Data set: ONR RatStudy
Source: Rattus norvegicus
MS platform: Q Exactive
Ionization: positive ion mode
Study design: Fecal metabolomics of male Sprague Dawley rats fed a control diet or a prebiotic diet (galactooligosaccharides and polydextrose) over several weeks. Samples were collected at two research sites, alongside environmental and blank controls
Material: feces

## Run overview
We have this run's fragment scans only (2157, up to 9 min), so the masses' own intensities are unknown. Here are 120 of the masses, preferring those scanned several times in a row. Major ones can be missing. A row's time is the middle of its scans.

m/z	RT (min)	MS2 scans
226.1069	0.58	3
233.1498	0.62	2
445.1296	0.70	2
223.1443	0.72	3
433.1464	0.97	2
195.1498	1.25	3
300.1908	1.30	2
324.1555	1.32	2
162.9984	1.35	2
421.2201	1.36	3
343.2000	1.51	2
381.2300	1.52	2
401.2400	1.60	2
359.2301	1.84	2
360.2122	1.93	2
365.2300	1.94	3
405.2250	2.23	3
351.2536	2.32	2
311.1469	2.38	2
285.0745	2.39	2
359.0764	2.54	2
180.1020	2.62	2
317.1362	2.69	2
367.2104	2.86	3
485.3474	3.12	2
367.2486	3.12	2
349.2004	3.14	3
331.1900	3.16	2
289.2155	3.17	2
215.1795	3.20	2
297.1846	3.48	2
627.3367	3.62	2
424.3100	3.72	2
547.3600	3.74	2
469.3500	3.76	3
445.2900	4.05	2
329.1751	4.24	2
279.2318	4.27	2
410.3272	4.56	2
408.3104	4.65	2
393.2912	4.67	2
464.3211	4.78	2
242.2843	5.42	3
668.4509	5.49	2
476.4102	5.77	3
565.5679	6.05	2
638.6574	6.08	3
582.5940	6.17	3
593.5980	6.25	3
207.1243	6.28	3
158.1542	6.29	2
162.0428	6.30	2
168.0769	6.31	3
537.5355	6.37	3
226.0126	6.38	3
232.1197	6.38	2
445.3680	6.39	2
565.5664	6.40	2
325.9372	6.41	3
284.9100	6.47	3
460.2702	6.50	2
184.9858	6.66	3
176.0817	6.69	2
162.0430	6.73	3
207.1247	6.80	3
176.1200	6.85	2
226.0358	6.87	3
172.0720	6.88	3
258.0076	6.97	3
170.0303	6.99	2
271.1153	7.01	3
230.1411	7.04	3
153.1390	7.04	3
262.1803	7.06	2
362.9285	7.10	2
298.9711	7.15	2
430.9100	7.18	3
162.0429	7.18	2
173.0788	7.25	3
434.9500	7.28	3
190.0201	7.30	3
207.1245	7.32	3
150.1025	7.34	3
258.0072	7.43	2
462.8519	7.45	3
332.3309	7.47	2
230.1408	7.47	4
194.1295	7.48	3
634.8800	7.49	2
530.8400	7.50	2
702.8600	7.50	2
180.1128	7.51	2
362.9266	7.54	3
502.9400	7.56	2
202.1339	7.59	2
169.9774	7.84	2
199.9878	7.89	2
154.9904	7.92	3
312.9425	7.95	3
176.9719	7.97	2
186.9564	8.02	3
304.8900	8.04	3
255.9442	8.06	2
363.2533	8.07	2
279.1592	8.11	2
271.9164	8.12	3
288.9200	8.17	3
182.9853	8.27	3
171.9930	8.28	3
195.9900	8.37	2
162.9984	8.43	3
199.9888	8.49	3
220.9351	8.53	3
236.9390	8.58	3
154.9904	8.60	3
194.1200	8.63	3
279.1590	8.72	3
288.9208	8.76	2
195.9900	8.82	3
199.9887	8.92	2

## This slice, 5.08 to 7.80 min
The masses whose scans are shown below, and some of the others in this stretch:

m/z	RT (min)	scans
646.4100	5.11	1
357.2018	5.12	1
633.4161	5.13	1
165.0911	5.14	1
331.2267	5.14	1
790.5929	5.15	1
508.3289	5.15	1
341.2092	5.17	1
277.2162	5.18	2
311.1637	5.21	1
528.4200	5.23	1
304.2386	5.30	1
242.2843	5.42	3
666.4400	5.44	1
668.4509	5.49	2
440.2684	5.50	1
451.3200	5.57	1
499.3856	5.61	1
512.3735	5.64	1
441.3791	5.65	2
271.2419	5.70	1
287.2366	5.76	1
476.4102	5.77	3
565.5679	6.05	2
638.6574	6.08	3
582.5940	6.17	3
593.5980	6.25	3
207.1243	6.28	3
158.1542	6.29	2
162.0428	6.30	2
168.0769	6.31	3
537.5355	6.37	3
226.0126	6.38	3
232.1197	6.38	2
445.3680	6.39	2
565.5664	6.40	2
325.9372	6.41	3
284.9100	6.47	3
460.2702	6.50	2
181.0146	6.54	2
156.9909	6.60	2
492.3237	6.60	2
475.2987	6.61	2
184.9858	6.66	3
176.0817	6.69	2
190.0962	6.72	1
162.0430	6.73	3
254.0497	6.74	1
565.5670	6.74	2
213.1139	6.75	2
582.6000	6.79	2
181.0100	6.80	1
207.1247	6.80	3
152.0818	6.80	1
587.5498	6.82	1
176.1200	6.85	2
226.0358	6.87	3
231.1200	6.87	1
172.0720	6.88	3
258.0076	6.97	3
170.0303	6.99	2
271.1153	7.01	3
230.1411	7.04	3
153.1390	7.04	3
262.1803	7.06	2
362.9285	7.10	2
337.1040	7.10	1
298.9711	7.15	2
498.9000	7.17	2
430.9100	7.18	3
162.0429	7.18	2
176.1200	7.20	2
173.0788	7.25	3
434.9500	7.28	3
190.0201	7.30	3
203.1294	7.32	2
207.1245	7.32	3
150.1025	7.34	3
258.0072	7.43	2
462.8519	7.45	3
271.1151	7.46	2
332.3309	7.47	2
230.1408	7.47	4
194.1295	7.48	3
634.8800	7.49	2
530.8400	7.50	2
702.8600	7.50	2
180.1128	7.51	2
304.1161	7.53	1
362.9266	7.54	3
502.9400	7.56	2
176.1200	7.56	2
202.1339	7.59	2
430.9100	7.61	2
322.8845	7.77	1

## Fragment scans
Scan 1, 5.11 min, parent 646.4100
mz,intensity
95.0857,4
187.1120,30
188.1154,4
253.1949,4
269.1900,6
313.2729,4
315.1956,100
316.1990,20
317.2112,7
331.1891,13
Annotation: Tentative composition C40H56NO6+. This ion alone may not settle the call.
Peak assignments:
331.1891 = C20H27O4+
317.2112 = C20H29O3+
315.1956 = C20H27O3+
269.1900 = C19H25O+
187.1120 = C13H15O+

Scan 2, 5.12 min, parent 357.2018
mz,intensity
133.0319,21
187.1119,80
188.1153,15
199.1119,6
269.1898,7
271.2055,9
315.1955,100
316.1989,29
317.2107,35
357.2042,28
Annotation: Tentative composition C20H30NaO4+.
Peak assignments:
357.2042 = precursor
315.1955 = C20H27O3+
271.2055 = C19H27O+ (loss of CH3NaO3)
269.1898 = C19H25O+
199.1119 = C14H15O+
187.1119 = C13H15O+

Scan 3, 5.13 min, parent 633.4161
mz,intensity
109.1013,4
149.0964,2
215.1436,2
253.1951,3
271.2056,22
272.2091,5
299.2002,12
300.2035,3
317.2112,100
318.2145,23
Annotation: Tentative composition C40H57O6+.
Peak assignments:
317.2112 = C20H29O3+
299.2002 = C20H27O2+
271.2056 = C19H27O+
109.1013 = C8H13+

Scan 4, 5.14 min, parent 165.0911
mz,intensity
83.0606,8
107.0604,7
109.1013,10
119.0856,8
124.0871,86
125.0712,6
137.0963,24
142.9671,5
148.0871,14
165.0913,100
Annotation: Ion C10H13O2+, likely [M+H]+ of C10H12O2; structure open.

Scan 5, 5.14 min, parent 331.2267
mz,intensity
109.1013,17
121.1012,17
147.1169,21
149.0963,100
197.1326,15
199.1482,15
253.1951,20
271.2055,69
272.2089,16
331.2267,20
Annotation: Ion C21H31O3+, likely [M+H]+ of C21H30O3; structure open. Class: Prenol lipids.
Peak assignments:
331.2267 = precursor
271.2055 = C19H27O+ (loss of C2H4O2)
253.1951 = C19H25+ (loss of C2H6O3)
199.1482 = C15H19+
197.1326 = C15H17+
149.0963 = C10H13O+
147.1169 = C11H15+
121.1012 = C9H13+
109.1013 = C8H13+

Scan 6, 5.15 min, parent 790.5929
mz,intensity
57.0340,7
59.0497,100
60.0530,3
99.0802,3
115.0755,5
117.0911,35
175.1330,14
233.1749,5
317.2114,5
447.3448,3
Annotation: Likely CC(O)COC(C)COC(C)COC(C)COC(C)COC(C)COC(C)COC(C)COC(C)COC(C)COC(C)COC(C)COC(C)CO (C39H80O14, [M+NH4]+). Class: Organooxygen compounds.
Chance of each structure for C39H80O14 [M+NH4]+:
CC(O)COC(C)COC(C)COC(C)COC(C)COC(C)COC(C)COC(C)COC(C)COC(C)COC(C)COC(C)COC(C)CO: 0.77
something else: 0.23
Peak assignments:
317.2114 = C20H29O3+
233.1749 = C12H25O4+
175.1330 = C9H19O3+
117.0911 = C6H13O2+
115.0755 = C6H11O2+
59.0497 = C3H7O+
57.0340 = C3H5O+

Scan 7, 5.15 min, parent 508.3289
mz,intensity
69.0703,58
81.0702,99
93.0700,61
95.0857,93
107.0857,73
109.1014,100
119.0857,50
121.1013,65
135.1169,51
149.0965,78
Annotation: Candidate ion formulas, none certain: C28H46NO7+, score 0.30. Small ions: 149.0965 C10H13O+, 135.1169 C10H15+, 121.1013 C9H13+, 119.0857 C9H11+, 109.1014 C8H13+, 107.0857 C8H11+, 95.0857 C7H11+, 93.0700 C7H9+, 81.0702 C6H9+, 69.0703 C5H9+.

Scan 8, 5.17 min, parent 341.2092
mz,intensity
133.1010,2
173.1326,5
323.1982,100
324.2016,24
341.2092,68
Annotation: Ion formula C20H30NaO3+; adduct and structure open.
Peak assignments:
341.2092 = precursor
323.1982 = C20H28NaO2+ (loss of H2O)
173.1326 = C13H17+

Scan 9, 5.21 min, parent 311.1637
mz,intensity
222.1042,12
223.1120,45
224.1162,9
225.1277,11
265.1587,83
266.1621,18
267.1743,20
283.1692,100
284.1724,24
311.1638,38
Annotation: Ion formula C20H23O3+; adduct and structure open.
Peak assignments:
311.1638 = precursor
283.1692 = C19H23O2+ (loss of CO)
267.1743 = C19H23O+ (loss of CO2)
265.1587 = C19H21O+ (loss of CH2O2)
225.1277 = C16H17O+ (loss of C4H6O2)
223.1120 = C16H15O+ (loss of C4H8O2)
222.1042 = C16H14O+•

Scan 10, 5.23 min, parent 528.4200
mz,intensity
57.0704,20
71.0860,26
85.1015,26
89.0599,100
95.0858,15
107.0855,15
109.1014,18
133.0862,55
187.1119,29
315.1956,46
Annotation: Small ions: 109.1014 C8H13+, 107.0855 C8H11+, 95.0858 C7H11+, 89.0599 C4H9O2+, 85.1015 C6H13+, 71.0860 C5H11+, 57.0704 C4H9+. Possible markers: 89.0599 (polyethylene glycol unit).

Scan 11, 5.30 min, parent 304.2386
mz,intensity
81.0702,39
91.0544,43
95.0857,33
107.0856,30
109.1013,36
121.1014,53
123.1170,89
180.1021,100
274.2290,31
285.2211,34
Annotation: Losses from the precursor: CH2O to 274.2290. Small ions: 123.1170 C9H15+, 121.1014 C9H13+, 109.1013 C8H13+, 107.0856 C8H11+, 95.0857 C7H11+, 91.0544 C7H7+, 81.0702 C6H9+. Possible markers: 91.0544 (benzyl or tropylium).

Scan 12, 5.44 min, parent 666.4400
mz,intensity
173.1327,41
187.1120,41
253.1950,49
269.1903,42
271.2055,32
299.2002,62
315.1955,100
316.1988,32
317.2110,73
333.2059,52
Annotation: Candidate ion formulas, none certain: C33H64NO12+, score 0.10. Small ions: 173.1327 C13H17+.

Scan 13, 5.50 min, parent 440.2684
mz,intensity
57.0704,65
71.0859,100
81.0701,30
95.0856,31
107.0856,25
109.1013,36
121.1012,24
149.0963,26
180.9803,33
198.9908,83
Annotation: Ion C20H42NO7S+, likely [M+NH4]+ of C20H38O7S; structure open. Class: Fatty Acyls.
Peak assignments:
198.9908 = C4H7O7S+
180.9803 = C4H5O6S+
149.0963 = C10H13O+
121.1012 = C9H13+
109.1013 = C8H13+
107.0856 = C8H11+
95.0856 = C7H11+
81.0701 = C6H9+
71.0859 = C5H11+
57.0704 = C4H9+

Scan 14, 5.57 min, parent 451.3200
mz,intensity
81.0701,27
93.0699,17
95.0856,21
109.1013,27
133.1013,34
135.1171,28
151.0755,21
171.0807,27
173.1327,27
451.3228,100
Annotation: Ion formula C30H43O3+; adduct and structure open.
Peak assignments:
451.3228 = precursor
173.1327 = C13H17+
171.0807 = C12H11O+
151.0755 = C9H11O2+
135.1171 = C10H15+
133.1013 = C10H13+
109.1013 = C8H13+
95.0856 = C7H11+
93.0699 = C7H9+
81.0701 = C6H9+

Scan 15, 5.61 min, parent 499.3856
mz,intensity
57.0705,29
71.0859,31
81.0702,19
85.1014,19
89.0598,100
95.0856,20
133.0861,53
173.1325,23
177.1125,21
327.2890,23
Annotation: Tentative composition C25H55O9+. This ion alone may not settle the call.
Peak assignments:
177.1125 = C8H17O4+
173.1325 = C13H17+
133.0861 = C6H13O3+
95.0856 = C7H11+
89.0598 = C4H9O2+
85.1014 = C6H13+
81.0702 = C6H9+
71.0859 = C5H11+
57.0705 = C4H9+

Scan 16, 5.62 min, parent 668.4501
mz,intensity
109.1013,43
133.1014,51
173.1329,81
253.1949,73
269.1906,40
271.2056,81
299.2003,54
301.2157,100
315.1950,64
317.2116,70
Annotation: Ion C40H62NO7+, likely [M+NH4]+ of C40H58O7; structure open.
Peak assignments:
317.2116 = C20H29O3+
315.1950 = C20H27O3+
301.2157 = C20H29O2+
299.2003 = C20H27O2+
271.2056 = C19H27O+
269.1906 = C19H25O+
253.1949 = C19H25+
173.1329 = C13H17+
133.1014 = C10H13+
109.1013 = C8H13+

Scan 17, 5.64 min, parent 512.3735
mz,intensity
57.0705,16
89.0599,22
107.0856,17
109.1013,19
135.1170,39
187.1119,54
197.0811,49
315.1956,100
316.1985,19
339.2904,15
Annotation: Ion C32H50NO4+, likely [M+NH4]+ of C32H46O4; structure open.
Peak assignments:
339.2904 = C21H39O3+
315.1956 = C20H27O3+
197.0811 = C10H13O4+
187.1119 = C13H15O+
135.1170 = C10H15+
109.1013 = C8H13+
107.0856 = C8H11+
57.0705 = C4H9+

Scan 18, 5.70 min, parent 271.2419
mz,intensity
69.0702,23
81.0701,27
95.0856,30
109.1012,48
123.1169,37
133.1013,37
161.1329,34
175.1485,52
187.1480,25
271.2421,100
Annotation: Ion formula C20H31+; adduct and structure open.
Peak assignments:
271.2421 = precursor
187.1480 = C14H19+ (loss of C6H12)
175.1485 = C13H19+ (loss of C7H12)
161.1329 = C12H17+
133.1013 = C10H13+
123.1169 = C9H15+
109.1012 = C8H13+
95.0856 = C7H11+
81.0701 = C6H9+
69.0702 = C5H9+

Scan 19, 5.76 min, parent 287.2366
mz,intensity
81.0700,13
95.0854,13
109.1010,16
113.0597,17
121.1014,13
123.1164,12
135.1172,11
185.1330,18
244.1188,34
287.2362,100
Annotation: Tentative composition C20H31O+.
Peak assignments:
287.2362 = precursor
185.1330 = C14H17+
135.1172 = C10H15+
123.1164 = C9H15+
121.1014 = C9H13+
109.1010 = C8H13+
95.0854 = C7H11+
81.0700 = C6H9+

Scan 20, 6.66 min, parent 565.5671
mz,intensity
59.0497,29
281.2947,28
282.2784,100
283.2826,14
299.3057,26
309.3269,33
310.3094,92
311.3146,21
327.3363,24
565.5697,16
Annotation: Likely N-[2-(hexadecanoylamino)ethyl]octadecanamide, CCCCCCCCCCCCCCCCCC(=O)NCCNC(=O)CCCCCCCCCCCCCCC or a close isomer (C36H72N2O2, [M+H]+). Class: Fatty Acyls.
Peak assignments:
565.5697 = precursor
327.3363 = C20H43N2O+
310.3094 = C20H40NO+
309.3269 = C20H41N2+
299.3057 = C18H39N2O+
282.2784 = C18H36NO+
281.2947 = C18H37N2+
59.0497 = C3H7O+

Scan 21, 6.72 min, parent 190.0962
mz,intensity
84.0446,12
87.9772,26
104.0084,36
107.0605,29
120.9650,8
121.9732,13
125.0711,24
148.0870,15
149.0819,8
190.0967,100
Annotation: Ion formula C10H12N3O+; adduct and structure open. A better scan would help confirm this.

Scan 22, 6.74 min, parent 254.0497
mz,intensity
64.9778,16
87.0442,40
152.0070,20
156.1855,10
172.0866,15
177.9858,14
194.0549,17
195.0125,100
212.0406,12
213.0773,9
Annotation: Best formula C8H10ClF2N3O2 as [M+H]+; not identified further.
Peak assignments:
212.0406 = C6H9ClF2N3O+ (loss of C2H2O)
195.0125 = C6H6ClF2N2O+ (loss of C2H5NO)
177.9858 = C6H3ClF2NO+ (loss of C2H8N2O)
152.0070 = C5H5ClF2N+
87.0442 = C4H7O2+

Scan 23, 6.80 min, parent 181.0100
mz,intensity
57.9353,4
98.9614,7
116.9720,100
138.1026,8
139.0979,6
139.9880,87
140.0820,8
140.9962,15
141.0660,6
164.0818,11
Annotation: Reads as inorganic or metal-containing ion. A better scan would help confirm this.

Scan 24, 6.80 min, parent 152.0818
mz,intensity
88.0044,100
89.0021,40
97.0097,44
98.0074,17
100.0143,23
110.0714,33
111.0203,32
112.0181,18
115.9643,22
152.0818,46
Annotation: Tentative composition C7H10N3O+.

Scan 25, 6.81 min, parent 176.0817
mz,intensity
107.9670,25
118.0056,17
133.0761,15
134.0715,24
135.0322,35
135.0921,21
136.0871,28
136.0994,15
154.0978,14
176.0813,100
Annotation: Ion formula C9H10N3O+; adduct and structure open. A better scan would help confirm this.

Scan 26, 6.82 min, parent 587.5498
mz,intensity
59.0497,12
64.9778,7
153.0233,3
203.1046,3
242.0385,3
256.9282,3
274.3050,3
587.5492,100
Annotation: Appears at about the same time as scan 20, and the two masses fit one molecule, C36H72N2O2, as [M+H]+ there and [M+Na]+ here. So this ion is probably C36H72N2NaO2+.

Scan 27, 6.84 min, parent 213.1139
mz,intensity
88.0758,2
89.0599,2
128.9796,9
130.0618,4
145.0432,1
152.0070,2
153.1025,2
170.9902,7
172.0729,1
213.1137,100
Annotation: Tentative composition C12H13N4+. This ion alone may not settle the call.

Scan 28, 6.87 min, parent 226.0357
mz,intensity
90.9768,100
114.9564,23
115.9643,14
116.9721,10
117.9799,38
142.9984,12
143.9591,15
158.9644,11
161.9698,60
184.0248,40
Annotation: Reads as inorganic or metal-containing ion.

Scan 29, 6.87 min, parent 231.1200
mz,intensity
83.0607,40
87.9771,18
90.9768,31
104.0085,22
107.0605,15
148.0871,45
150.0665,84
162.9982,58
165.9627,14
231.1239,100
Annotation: Small ions: 107.0605 C6H7N2+, 83.0607 C4H7N2+.

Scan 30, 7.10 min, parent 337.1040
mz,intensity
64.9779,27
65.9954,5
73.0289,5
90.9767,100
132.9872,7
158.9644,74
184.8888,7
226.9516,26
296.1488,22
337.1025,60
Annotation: Small ions: 73.0289 C3H5O2+.

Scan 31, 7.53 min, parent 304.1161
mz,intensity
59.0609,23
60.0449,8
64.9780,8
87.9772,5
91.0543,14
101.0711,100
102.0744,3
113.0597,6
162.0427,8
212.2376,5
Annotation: Small ions: 101.0711 C4H9N2O+, 91.0543 C7H7+, 60.0449 C2H6NO+, 59.0609 C2H7N2+.

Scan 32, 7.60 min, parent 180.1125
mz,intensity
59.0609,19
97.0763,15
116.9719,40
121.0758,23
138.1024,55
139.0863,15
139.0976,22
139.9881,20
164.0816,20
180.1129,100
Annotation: Ion formula C9H14N3O+; adduct and structure open.
Peak assignments:
180.1129 = precursor
164.0816 = C8H10N3O+ (loss of CH4)
139.0863 = C7H11N2O+ (loss of C2H3N)
138.1024 = C7H12N3+ (loss of C2H2O)
121.0758 = C7H9N2+ (loss of C2H5NO)
97.0763 = C5H9N2+ (loss of C4H5NO)
59.0609 = C2H7N2+

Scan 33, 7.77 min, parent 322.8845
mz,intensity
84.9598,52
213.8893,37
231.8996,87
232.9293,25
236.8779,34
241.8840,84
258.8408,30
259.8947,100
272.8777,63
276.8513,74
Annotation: Reads as inorganic or metal-containing ion.

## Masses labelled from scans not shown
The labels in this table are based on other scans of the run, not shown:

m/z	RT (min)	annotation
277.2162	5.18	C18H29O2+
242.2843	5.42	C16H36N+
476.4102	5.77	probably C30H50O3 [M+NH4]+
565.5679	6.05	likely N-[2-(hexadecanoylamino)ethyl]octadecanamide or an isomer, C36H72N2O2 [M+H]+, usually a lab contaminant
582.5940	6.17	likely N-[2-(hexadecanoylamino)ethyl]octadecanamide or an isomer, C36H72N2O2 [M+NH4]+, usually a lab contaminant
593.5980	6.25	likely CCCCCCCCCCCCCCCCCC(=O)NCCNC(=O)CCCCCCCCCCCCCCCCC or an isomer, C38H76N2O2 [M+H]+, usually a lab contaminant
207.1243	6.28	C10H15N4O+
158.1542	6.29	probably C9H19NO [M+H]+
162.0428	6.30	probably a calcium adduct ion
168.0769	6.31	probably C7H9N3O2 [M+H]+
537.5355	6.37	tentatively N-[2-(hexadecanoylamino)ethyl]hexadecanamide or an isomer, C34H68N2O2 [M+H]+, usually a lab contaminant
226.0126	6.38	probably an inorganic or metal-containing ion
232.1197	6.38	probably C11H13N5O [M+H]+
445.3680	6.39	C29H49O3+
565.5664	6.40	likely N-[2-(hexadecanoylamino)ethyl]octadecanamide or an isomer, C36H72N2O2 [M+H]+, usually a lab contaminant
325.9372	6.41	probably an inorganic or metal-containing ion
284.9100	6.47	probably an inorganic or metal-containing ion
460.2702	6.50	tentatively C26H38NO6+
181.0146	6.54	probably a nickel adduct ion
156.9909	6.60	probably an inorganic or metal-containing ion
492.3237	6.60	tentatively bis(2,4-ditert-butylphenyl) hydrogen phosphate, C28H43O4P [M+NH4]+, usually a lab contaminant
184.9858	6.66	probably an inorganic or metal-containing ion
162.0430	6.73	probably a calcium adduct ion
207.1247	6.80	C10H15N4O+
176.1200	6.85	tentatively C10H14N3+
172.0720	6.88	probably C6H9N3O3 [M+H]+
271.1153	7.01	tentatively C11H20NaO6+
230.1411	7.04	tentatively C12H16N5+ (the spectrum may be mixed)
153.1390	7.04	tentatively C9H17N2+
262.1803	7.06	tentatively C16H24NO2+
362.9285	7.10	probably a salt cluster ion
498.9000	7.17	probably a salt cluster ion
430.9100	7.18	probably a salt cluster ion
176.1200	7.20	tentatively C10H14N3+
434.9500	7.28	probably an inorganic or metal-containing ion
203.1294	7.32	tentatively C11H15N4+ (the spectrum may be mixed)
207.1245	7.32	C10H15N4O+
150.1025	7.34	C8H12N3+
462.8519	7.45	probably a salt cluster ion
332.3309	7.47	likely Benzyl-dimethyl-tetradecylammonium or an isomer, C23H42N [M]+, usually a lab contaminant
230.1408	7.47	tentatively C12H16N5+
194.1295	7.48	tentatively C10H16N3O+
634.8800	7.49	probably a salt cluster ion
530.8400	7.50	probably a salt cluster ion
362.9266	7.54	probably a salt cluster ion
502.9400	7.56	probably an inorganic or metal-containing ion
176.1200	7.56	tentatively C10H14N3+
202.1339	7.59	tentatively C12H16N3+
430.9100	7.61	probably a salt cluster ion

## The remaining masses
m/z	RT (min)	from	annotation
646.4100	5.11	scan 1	tentatively C40H56NO6+
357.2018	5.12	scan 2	tentatively C20H30NaO4+
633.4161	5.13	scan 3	tentatively C40H57O6+
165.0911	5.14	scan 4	probably C10H12O2 [M+H]+
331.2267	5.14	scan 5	probably C21H30O3 [M+H]+
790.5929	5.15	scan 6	likely CC(O)COC(C)COC(C)COC(C)COC(C)COC(C)COC(C)COC(C)COC(C)COC(C)COC(C)COC(C)COC(C)CO, C39H80O14 [M+NH4]+, usually a lab contaminant
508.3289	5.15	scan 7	unknown
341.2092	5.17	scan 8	C20H30NaO3+
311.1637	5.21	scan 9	C20H23O3+
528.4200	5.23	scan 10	unknown
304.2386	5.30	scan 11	unknown
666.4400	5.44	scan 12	unknown
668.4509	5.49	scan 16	probably C40H58O7 [M+NH4]+
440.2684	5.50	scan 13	probably C20H38O7S [M+NH4]+
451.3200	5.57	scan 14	C30H43O3+
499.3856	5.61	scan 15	tentatively C25H55O9+
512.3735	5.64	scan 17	probably C32H46O4 [M+NH4]+
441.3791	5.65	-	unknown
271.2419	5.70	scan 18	C20H31+
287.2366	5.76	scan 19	tentatively C20H31O+
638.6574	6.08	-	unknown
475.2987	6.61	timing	probably [M+H]+ of the molecule that gives 492.3237 (C28H43O4P), usually a lab contaminant
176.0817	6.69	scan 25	probably C9H10N3O+
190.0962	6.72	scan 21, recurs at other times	probably C10H12N3O+ (perhaps background, or a peak's tail)
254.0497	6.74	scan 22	probably C8H10ClF2N3O2 [M+H]+
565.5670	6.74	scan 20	likely N-[2-(hexadecanoylamino)ethyl]octadecanamide or an isomer, C36H72N2O2 [M+H]+, usually a lab contaminant
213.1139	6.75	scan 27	tentatively C12H13N4+
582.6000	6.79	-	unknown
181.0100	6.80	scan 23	probably an inorganic or metal-containing ion
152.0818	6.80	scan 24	tentatively C7H10N3O+
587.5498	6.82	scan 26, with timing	probably [M+Na]+ of the molecule that gives 565.5670 (likely N-[2-(hexadecanoylamino)ethyl]octadecanamide or an isomer), usually a lab contaminant
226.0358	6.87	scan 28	probably an inorganic or metal-containing ion
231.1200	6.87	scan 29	unknown
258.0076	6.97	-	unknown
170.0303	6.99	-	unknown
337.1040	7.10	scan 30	unknown
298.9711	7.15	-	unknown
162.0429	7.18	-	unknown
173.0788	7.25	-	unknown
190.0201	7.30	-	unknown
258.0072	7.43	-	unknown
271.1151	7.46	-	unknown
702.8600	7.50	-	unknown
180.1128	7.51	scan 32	C9H14N3O+
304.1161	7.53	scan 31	unknown
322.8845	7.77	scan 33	probably an inorganic or metal-containing ion

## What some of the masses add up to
- At 6.60 min, 2 masses probably come from one molecule, tentatively bis(2,4-ditert-butylphenyl) hydrogen phosphate (C28H43O4P), usually a lab contaminant: 492.3237 [M+NH4]+ and 475.2987 [M+H]+.
- At 6.74 min, 2 masses probably come from one molecule, likely N-[2-(hexadecanoylamino)ethyl]octadecanamide or an isomer (C36H72N2O2), usually a lab contaminant: 565.5670 [M+H]+ and 587.5498 [M+Na]+.